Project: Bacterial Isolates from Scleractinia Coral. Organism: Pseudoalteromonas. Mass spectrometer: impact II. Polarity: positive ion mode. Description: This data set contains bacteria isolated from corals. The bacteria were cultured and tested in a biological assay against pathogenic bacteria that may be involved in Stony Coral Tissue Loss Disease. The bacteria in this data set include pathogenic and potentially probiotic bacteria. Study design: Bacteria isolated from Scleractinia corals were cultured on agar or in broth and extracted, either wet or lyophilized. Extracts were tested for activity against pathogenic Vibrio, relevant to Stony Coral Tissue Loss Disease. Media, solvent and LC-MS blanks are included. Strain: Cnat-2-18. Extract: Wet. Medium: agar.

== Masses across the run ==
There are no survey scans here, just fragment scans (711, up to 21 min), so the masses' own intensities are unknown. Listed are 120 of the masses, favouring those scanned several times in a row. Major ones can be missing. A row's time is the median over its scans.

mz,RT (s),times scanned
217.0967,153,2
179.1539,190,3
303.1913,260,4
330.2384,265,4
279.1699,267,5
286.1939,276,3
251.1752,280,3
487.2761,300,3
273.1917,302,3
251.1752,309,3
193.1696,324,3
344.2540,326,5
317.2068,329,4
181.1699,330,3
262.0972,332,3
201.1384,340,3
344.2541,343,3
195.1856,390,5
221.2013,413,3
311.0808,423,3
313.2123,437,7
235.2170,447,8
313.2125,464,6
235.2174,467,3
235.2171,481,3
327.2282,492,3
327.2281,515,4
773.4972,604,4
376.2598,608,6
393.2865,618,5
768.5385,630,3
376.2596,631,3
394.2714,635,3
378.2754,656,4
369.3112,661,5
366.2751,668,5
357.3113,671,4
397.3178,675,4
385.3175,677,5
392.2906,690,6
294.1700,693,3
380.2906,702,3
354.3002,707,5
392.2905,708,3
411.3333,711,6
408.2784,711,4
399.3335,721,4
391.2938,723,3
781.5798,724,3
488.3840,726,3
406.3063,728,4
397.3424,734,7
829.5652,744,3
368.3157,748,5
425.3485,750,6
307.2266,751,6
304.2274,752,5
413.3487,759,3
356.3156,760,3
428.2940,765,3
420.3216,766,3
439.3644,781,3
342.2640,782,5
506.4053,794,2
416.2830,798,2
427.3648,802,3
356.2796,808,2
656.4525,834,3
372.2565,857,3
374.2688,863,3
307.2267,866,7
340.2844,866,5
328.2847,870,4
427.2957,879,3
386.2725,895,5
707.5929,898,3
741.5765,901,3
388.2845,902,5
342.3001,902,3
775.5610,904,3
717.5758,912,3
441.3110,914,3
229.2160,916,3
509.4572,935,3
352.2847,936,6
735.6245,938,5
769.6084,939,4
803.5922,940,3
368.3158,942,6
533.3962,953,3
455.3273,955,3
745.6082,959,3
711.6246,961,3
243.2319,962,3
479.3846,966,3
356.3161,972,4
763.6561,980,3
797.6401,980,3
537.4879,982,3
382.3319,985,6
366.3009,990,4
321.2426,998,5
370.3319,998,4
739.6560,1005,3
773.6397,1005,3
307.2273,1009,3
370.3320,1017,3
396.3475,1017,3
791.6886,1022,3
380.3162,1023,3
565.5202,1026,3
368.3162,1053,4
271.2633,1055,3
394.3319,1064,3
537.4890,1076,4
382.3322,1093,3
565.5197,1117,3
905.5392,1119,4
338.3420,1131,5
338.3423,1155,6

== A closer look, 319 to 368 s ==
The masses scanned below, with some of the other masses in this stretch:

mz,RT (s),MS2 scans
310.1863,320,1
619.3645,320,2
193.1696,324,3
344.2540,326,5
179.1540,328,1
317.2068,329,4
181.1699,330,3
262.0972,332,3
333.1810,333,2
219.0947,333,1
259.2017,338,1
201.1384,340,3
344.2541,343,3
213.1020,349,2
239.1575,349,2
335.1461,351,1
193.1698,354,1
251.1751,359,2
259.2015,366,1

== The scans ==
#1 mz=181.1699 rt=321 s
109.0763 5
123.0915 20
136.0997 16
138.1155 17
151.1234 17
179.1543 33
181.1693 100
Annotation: Ion C11H21N2+, likely [M+H]+ of C11H20N2; structure open. Estimated probability 0.75.
Annotated peaks:
109.0763 = C6H9N2+ (C5H12 lost)
123.0915 = C7H11N2+ (C4H10 lost)
151.1234 = C9H15N2+ (C2H6 lost)
181.1693 = precursor

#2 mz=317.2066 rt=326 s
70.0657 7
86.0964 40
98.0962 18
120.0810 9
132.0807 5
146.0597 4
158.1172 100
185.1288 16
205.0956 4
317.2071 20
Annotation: Ion C15H29N2O5+, likely [M+H]+ of C15H28N2O5; structure open. Estimated probability 0.91.
Annotated peaks:
70.0657 = C4H8N+
86.0964 = C5H12N+
98.0962 = C6H12N+
120.0810 = C8H10N+
132.0807 = C9H10N+
158.1172 = C8H16NO2+
185.1288 = C9H17N2O2+
317.2071 = precursor

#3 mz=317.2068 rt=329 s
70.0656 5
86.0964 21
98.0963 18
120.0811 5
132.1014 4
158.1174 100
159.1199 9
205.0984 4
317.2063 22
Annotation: Ion C15H29N2O5+, likely [M+H]+ of C15H28N2O5; structure open. Estimated probability 0.95.
Annotated peaks:
70.0656 = C4H8N+
86.0964 = C5H12N+
98.0963 = C6H12N+
120.0811 = C8H10N+
158.1174 = C8H16NO2+
317.2063 = precursor

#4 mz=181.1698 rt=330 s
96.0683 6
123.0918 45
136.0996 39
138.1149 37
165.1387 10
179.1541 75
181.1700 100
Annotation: Ion C11H21N2+, likely [M+H]+ of C11H20N2; structure open.

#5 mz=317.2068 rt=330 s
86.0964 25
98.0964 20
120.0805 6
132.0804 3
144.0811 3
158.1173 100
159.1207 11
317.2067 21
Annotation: Ion C15H29N2O5+, likely [M+H]+ of C15H28N2O5; structure open. Estimated probability 0.94.
Annotated peaks:
86.0964 = C5H12N+
98.0964 = C6H12N+
120.0805 = C8H10N+
158.1173 = C8H16NO2+
317.2067 = precursor

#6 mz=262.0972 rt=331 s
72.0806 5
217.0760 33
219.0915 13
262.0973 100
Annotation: Ion C16H12N3O+, likely [M+H]+ of C16H11N3O; structure open. Estimated probability 0.91.
Annotated peaks:
217.0760 = C15H9N2+ (CH3NO lost)
219.0915 = C15H11N2+ (HNCO lost)
262.0973 = precursor

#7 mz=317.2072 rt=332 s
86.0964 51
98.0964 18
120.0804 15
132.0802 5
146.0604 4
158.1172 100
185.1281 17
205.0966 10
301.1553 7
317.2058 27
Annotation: Ion C15H29N2O5+, likely [M+H]+ of C15H28N2O5; structure open. Estimated probability 0.91.
Annotated peaks:
86.0964 = C5H12N+
98.0964 = C6H12N+
120.0804 = C8H10N+
132.0802 = C9H10N+
146.0604 = C9H8NO+
158.1172 = C8H16NO2+
185.1281 = C9H17N2O2+
317.2058 = precursor

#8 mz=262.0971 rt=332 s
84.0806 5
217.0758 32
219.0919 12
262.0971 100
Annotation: [M+H]+ of C16H11N3O; best candidate, uncertain: 10H-indolo[3,2-b]quinoline-11-carboxamide, NC(=O)c1c2ccccc2nc2c1[nH]c1ccccc12. Estimated probability 0.63.
Structure candidates for C16H11N3O [M+H]+, most likely first:
10H-indolo[3,2-b]quinoline-11-carboxamide, NC(=O)c1c2ccccc2nc2c1[nH]c1ccccc12 (63%)
other (37%)
Annotated peaks:
217.0758 = C15H9N2+ (CH3NO lost)
219.0919 = C15H11N2+ (HNCO lost)
262.0971 = precursor

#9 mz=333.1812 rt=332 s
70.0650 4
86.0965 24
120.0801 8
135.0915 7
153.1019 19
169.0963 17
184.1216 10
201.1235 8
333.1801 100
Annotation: Low-mass fragments fit 135.0915 C8H11N2+, 120.0801 C8H10N+, 86.0965 C5H12N+, 70.0650 C4H8N+. Commonly read as 120.0801 (phenylalanine immonium), 86.0965 (leucine or isoleucine immonium), 70.0650 (proline immonium), though other structures fit. No formula scored well. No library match.

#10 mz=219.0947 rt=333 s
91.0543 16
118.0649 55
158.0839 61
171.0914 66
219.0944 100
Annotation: Ion C12H15N2S+, likely [M+H]+ of C12H14N2S; structure open. Estimated probability 0.91.
Structure candidates, most likely first:
CCc1[nH]c(=S)c(C#N)c2c1CCCC2 as [M+H]+ (11%)
C[N+]1=C(C=CNc2ccccc2)SCC1 as [M]+ (4%)
other (85%)
Annotated peaks:
91.0543 = C7H7+
118.0649 = C8H8N+
158.0839 = C10H10N2+•
171.0914 = C11H11N2+ (CH4S lost)
219.0944 = precursor

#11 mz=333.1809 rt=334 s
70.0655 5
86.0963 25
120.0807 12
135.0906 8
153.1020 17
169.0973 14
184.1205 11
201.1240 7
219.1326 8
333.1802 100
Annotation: Ranked ion formulas (unconfirmed): C18H25N2O4+, score 0.84. If right, neutral C18H24N2O4, [M+H]+. Assuming C18H25N2O4+: fragments: 201.1240 C9H17N2O3+, 169.0973 C8H13N2O2+, 153.1020 C8H13N2O+, 120.0807 C8H10N+, 86.0963 C5H12N+, 70.0655 C4H8N+. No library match.

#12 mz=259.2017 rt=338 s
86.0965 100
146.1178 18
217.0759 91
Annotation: Tentative composition C13H27N2O3+. Estimated probability 0.55.
Structure candidates for C13H26N2O3 [M+H]+, most likely first:
Leu-leu-ome, COC(=O)C(CC(C)C)NC(=O)C(N)CC(C)C (40%)
other (60%)
Annotated peaks:
86.0965 = C5H12N+
146.1178 = C7H16NO2+

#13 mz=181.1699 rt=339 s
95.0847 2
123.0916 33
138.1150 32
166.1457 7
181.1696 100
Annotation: Ion C11H21N2+, likely [M+H]+ of C11H20N2; structure open. Estimated probability 0.94.
Structure candidates, most likely first:
1,3,4,5-tetramethyl-2-(2-methylpropyl)imidazol-1-ium, Cc1c(C)[n+](C)c(CC(C)C)n1C as [M]+ (12%)
1,5-dimethyl-2-(2-methylpentan-2-yl)imidazole, CCCC(C)(C)c1ncc(C)n1C as [M+H]+ (3%)
other (85%)
Annotated peaks:
95.0847 = C7H11+ (C4H10N2 lost)
123.0916 = C7H11N2+ (C4H10 lost)
181.1696 = precursor

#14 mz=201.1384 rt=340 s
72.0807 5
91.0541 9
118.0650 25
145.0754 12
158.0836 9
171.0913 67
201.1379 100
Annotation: [M+H]+ of C13H16N2; best candidate, uncertain: 2-butan-2-yl-5-phenyl-1H-imidazole, CCC(C)c1ncc(-c2ccccc2)[nH]1. Estimated probability 0.66.
Structure candidates for C13H16N2 [M+H]+, most likely first:
2-butan-2-yl-5-phenyl-1H-imidazole, CCC(C)c1ncc(-c2ccccc2)[nH]1 (66%)
2-(2-methylpropyl)-5-phenyl-1H-imidazole, CC(C)Cc1ncc(-c2ccccc2)[nH]1 (4%)
other (30%)
Annotated peaks:
72.0807 = C4H10N+
91.0541 = C7H7+
118.0650 = C8H8N+ (C5H9N lost)
145.0754 = C9H9N2+ (C4H8 lost)
158.0836 = C10H10N2+•
171.0913 = C11H11N2+ (C2H6 lost)
201.1379 = precursor

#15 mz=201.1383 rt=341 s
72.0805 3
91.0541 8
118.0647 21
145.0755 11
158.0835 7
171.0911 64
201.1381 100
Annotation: [M+H]+ of C13H16N2; best candidate, uncertain: 2-butan-2-yl-5-phenyl-1H-imidazole, CCC(C)c1ncc(-c2ccccc2)[nH]1. Estimated probability 0.66.
Structure candidates for C13H16N2 [M+H]+, most likely first:
2-butan-2-yl-5-phenyl-1H-imidazole, CCC(C)c1ncc(-c2ccccc2)[nH]1 (66%)
2-(2-methylpropyl)-5-phenyl-1H-imidazole, CC(C)Cc1ncc(-c2ccccc2)[nH]1 (4%)
other (30%)
Annotated peaks:
72.0805 = C4H10N+
91.0541 = C7H7+
118.0647 = C8H8N+ (C5H9N lost)
145.0755 = C9H9N2+ (C4H8 lost)
158.0835 = C10H10N2+•
171.0911 = C11H11N2+ (C2H6 lost)
201.1381 = precursor

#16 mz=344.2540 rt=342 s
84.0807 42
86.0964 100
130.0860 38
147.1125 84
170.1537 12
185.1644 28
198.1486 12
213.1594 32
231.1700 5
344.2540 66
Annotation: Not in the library, but it fragments like isoleucylisoleucyllysine (CCC(C)C(N)C(=O)NC(C(=O)NC(CCCCN)C(=O)O)C(C)CC) offset by -29.0265 = -CH3N. Formula C17H33N3O4, [M+H]+. The link is tentative.
Annotated peaks:
84.0807 = C5H10N+
86.0964 = C5H12N+
130.0860 = C6H12NO2+
147.1125 = C6H15N2O2+
170.1537 = C10H20NO+
198.1486 = C11H20NO2+
213.1594 = C11H21N2O2+
231.1700 = C11H23N2O3+
344.2540 = precursor

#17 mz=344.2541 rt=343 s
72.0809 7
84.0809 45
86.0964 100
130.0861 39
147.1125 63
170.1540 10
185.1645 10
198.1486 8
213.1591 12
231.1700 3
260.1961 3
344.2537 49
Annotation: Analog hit: isoleucylisoleucyllysine | CCC(C)C(N)C(=O)NC(C(=O)NC(CCCCN)C(=O)O)C(C)CC | [M+H]+ | delta -29.0265 | -CH3N. So [M+H]+ of C17H33N3O4. The scaffold is a hypothesis.
Annotated peaks:
72.0809 = C4H10N+
84.0809 = C5H10N+
86.0964 = C5H12N+
130.0861 = C6H12NO2+
147.1125 = C6H15N2O2+
170.1540 = C10H20NO+
198.1486 = C11H20NO2+
213.1591 = C11H21N2O2+
231.1700 = C11H23N2O3+
260.1961 = C12H26N3O3+ (C5H8O lost)
344.2537 = precursor

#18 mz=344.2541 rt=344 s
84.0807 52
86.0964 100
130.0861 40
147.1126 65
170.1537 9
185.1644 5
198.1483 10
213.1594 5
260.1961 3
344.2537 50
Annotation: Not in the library, but it fragments like isoleucylisoleucyllysine (CCC(C)C(N)C(=O)NC(C(=O)NC(CCCCN)C(=O)O)C(C)CC) offset by -29.0265 = -CH3N. That gives C17H33N3O4 ([M+H]+). Treat the relationship as a lead only.
Annotated peaks:
84.0807 = C5H10N+
86.0964 = C5H12N+
130.0861 = C6H12NO2+
147.1126 = C6H15N2O2+
170.1537 = C10H20NO+
198.1483 = C11H20NO2+
213.1594 = C11H21N2O2+
260.1961 = C12H26N3O3+ (C5H8O lost)
344.2537 = precursor

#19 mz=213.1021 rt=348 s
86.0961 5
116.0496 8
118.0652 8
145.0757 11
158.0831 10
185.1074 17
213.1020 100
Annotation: Ion formula C13H13N2O+; adduct and structure open. Estimated probability 0.99.
Annotated peaks:
116.0496 = C8H6N+ (C5H7NO lost)
118.0652 = C8H8N+ (C5H5NO lost)
145.0757 = C9H9N2+ (C4H4O lost)
158.0831 = C10H10N2+•
185.1074 = C12H13N2+ (CO lost)
213.1020 = precursor

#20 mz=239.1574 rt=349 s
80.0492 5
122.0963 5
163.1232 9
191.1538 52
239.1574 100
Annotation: Ion C13H23N2S+, likely [M+H]+ of C13H22N2S; structure open. Estimated probability 0.75.
Annotated peaks:
80.0492 = C5H6N+
122.0963 = C8H12N+
163.1232 = C10H15N2+ (C3H8S lost)
191.1538 = C12H19N2+ (CH4S lost)
239.1574 = precursor

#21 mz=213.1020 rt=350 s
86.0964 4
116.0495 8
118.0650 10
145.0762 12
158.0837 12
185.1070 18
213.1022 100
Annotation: Ion formula C13H13N2O+; adduct and structure open. Estimated probability 0.99.
Annotated peaks:
116.0495 = C8H6N+ (C5H7NO lost)
118.0650 = C8H8N+ (C5H5NO lost)
145.0762 = C9H9N2+ (C4H4O lost)
158.0837 = C10H10N2+•
185.1070 = C12H13N2+ (CO lost)
213.1022 = precursor

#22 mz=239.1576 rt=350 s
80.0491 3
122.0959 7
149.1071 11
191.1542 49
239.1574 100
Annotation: Ion C13H23N2S+, likely [M+H]+ of C13H22N2S; structure open. Estimated probability 0.75.
Annotated peaks:
80.0491 = C5H6N+
122.0959 = C8H12N+
149.1071 = C9H13N2+ (C4H10S lost)
191.1542 = C12H19N2+ (CH4S lost)
239.1574 = precursor

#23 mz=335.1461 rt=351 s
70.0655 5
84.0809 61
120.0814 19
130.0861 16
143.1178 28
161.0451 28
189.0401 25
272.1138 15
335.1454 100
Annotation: [M+H]+ of C14H26N2O3S2; best candidate, uncertain: Lipoyllysine, NC(CCCCNC(=O)CCCCC1CCSS1)C(=O)O. Estimated probability 0.62.
Structure candidates for C14H26N2O3S2 [M+H]+, most likely first:
Lipoyllysine, NC(CCCCNC(=O)CCCCC1CCSS1)C(=O)O (62%)
6-amino-2-[5-(dithiolan-3-yl)pentanoylamino]hexanoic acid, NCCCCC(NC(=O)CCCCC1CCSS1)C(=O)O (5%)
other (33%)
Annotated peaks:
70.0655 = C4H8N+
84.0809 = C5H10N+
120.0814 = C8H10N+
130.0861 = C6H12NO2+
143.1178 = C7H15N2O+
161.0451 = C7H13S2+
189.0401 = C8H13OS2+
272.1138 = C13H22NOS2+ (CH5NO2 lost)
335.1454 = precursor

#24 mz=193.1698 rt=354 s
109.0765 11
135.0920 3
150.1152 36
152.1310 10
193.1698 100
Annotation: Ion C12H21N2+, likely [M+H]+ of C12H20N2; structure open. Estimated probability 0.91.
Annotated peaks:
109.0765 = C6H9N2+ (C6H12 lost)
135.0920 = C8H11N2+ (C4H10 lost)
150.1152 = C9H14N2+•
193.1698 = precursor

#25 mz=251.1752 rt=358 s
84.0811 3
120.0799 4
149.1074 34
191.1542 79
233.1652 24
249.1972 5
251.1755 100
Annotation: Ion formula C14H23N2O2+; adduct and structure open. Estimated probability 1.00.
Annotated peaks:
120.0799 = C8H10N+
149.1074 = C9H13N2+
191.1542 = C12H19N2+ (C2H4O2 lost)
233.1652 = C14H21N2O+ (H2O lost)
251.1755 = precursor

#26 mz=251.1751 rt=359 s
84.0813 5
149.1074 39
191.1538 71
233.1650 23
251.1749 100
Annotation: Ion formula C14H23N2O2+; adduct and structure open. Estimated probability 1.00.
Annotated peaks:
84.0813 = C5H10N+
149.1074 = C9H13N2+
191.1538 = C12H19N2+ (C2H4O2 lost)
233.1650 = C14H21N2O+ (H2O lost)
251.1749 = precursor

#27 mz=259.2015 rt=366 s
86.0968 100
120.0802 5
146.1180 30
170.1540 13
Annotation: Ion C13H27N2O3+, likely [M+H]+ of C13H26N2O3; structure open. Estimated probability 0.91.
Annotated peaks:
86.0968 = C5H12N+
120.0802 = C8H10N+
146.1180 = C7H16NO2+
170.1540 = C10H20NO+ (C3H7NO2 lost)

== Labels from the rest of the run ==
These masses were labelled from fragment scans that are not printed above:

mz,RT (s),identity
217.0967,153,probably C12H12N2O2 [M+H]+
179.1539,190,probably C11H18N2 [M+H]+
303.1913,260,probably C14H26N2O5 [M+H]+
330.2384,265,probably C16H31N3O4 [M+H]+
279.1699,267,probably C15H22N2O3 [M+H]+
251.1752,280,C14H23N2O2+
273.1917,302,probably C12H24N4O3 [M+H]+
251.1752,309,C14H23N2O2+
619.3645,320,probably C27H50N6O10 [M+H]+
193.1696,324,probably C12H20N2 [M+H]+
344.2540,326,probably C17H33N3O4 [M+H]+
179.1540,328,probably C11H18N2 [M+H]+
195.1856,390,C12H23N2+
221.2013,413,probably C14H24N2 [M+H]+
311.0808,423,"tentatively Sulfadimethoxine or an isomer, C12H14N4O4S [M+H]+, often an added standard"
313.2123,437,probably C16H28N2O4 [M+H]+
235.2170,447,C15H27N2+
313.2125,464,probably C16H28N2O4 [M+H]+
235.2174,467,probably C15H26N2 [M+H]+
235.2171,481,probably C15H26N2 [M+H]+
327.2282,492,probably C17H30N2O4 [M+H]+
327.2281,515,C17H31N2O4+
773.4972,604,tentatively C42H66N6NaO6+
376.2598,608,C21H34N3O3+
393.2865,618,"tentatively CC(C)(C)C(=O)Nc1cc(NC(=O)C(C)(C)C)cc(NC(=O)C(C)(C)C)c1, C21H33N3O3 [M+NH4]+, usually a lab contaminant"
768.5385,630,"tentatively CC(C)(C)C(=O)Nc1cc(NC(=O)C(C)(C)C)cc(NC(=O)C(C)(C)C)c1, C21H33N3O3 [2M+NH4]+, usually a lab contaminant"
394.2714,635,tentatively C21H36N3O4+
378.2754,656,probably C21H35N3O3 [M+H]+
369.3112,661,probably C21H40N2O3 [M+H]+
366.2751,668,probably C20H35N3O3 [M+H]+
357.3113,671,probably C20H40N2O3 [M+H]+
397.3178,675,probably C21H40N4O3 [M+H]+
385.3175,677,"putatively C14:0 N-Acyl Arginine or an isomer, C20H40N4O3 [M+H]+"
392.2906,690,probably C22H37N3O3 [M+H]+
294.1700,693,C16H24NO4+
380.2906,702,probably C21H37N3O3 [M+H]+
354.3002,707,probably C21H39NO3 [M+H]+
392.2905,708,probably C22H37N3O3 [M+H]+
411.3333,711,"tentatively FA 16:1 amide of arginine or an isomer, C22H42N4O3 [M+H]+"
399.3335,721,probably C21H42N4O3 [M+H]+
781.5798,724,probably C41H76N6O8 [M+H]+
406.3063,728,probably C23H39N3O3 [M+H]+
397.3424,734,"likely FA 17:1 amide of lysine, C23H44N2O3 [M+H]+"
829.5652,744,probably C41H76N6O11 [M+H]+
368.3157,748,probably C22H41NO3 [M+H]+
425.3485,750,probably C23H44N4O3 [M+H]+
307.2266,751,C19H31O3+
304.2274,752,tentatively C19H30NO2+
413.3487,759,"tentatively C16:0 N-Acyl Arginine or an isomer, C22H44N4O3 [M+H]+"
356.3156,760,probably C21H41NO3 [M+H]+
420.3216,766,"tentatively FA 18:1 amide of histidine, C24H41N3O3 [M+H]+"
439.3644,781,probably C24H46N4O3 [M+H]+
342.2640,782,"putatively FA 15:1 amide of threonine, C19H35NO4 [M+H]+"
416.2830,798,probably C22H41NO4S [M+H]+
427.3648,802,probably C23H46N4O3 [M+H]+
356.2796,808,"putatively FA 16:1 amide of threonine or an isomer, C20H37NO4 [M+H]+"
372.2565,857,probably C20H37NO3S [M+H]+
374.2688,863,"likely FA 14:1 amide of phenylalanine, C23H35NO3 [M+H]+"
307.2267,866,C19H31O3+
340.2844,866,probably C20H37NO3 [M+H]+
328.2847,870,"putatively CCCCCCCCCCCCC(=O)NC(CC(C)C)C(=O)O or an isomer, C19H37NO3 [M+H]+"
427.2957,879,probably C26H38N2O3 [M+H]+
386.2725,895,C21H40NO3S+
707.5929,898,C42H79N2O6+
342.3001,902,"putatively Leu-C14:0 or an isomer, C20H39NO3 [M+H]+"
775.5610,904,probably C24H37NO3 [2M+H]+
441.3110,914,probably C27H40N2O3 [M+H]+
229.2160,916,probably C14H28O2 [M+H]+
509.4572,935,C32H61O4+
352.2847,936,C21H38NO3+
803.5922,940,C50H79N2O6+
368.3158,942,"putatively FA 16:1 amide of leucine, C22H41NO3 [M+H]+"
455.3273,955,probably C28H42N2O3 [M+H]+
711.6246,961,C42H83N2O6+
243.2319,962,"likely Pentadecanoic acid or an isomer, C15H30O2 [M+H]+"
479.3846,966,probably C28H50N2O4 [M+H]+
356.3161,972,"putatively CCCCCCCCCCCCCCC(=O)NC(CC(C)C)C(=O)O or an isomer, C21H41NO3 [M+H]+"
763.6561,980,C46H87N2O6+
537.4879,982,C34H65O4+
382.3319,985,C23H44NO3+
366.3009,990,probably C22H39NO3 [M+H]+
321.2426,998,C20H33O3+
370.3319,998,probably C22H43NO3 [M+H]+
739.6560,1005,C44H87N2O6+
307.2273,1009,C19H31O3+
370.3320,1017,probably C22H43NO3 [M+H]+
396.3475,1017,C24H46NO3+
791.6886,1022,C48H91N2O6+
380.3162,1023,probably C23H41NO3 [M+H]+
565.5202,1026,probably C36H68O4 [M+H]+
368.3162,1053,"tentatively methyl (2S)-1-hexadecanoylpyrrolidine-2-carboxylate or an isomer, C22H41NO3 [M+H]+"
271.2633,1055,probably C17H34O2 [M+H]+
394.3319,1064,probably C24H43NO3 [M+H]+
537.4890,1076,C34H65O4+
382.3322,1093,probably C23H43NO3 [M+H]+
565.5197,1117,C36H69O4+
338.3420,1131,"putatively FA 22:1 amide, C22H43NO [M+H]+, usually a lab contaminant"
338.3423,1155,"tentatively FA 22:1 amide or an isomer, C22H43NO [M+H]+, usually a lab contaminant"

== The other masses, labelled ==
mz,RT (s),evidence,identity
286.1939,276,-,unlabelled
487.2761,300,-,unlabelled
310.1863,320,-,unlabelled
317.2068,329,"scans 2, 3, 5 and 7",probably C15H28N2O5 [M+H]+
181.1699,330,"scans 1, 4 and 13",probably C11H20N2 [M+H]+
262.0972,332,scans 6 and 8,"tentatively 10H-indolo[3,2-b]quinoline-11-carboxamide, C16H11N3O [M+H]+"
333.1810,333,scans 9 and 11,unlabelled
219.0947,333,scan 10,probably C12H14N2S [M+H]+
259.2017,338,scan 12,tentatively C13H27N2O3+
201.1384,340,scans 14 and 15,"tentatively 2-butan-2-yl-5-phenyl-1H-imidazole, C13H16N2 [M+H]+"
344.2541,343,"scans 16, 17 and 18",probably C17H33N3O4 [M+H]+
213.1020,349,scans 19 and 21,C13H13N2O+
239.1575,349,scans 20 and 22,probably C13H22N2S [M+H]+
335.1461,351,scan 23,"tentatively Lipoyllysine, C14H26N2O3S2 [M+H]+"
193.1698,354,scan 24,probably C12H20N2 [M+H]+
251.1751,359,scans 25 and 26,C14H23N2O2+
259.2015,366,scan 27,probably C13H26N2O3 [M+H]+
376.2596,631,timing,"probably [M+H]+ of the molecule that gives 768.5385 (C21H33N3O3), usually a lab contaminant"
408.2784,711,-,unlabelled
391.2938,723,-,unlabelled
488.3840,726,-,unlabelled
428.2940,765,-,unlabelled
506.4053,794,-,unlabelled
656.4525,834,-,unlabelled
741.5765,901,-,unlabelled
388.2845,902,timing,probably [M+H]+ of the molecule that gives 775.5610 (C24H37NO3)
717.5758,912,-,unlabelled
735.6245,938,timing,probably [2M+H]+ of the molecule that gives 368.3158 (putatively FA 16:1 amide of leucine)
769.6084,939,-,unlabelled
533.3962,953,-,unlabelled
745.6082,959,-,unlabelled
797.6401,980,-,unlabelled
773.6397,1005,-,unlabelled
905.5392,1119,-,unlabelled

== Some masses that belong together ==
- At 630 s, 2 masses probably come from one molecule, tentatively CC(C)(C)C(=O)Nc1cc(NC(=O)C(C)(C)C)cc(NC(=O)C(C)(C)C)c1 (C21H33N3O3), usually a lab contaminant: 768.5385 [2M+NH4]+ and 376.2596 [M+H]+.
- At 904 s, 2 masses probably come from one molecule, C24H37NO3: 775.5610 [2M+H]+ and 388.2845 [M+H]+.
- At 942 s, 2 masses probably come from one molecule, putatively FA 16:1 amide of leucine (C22H41NO3): 368.3158 [M+H]+ and 735.6245 [2M+H]+.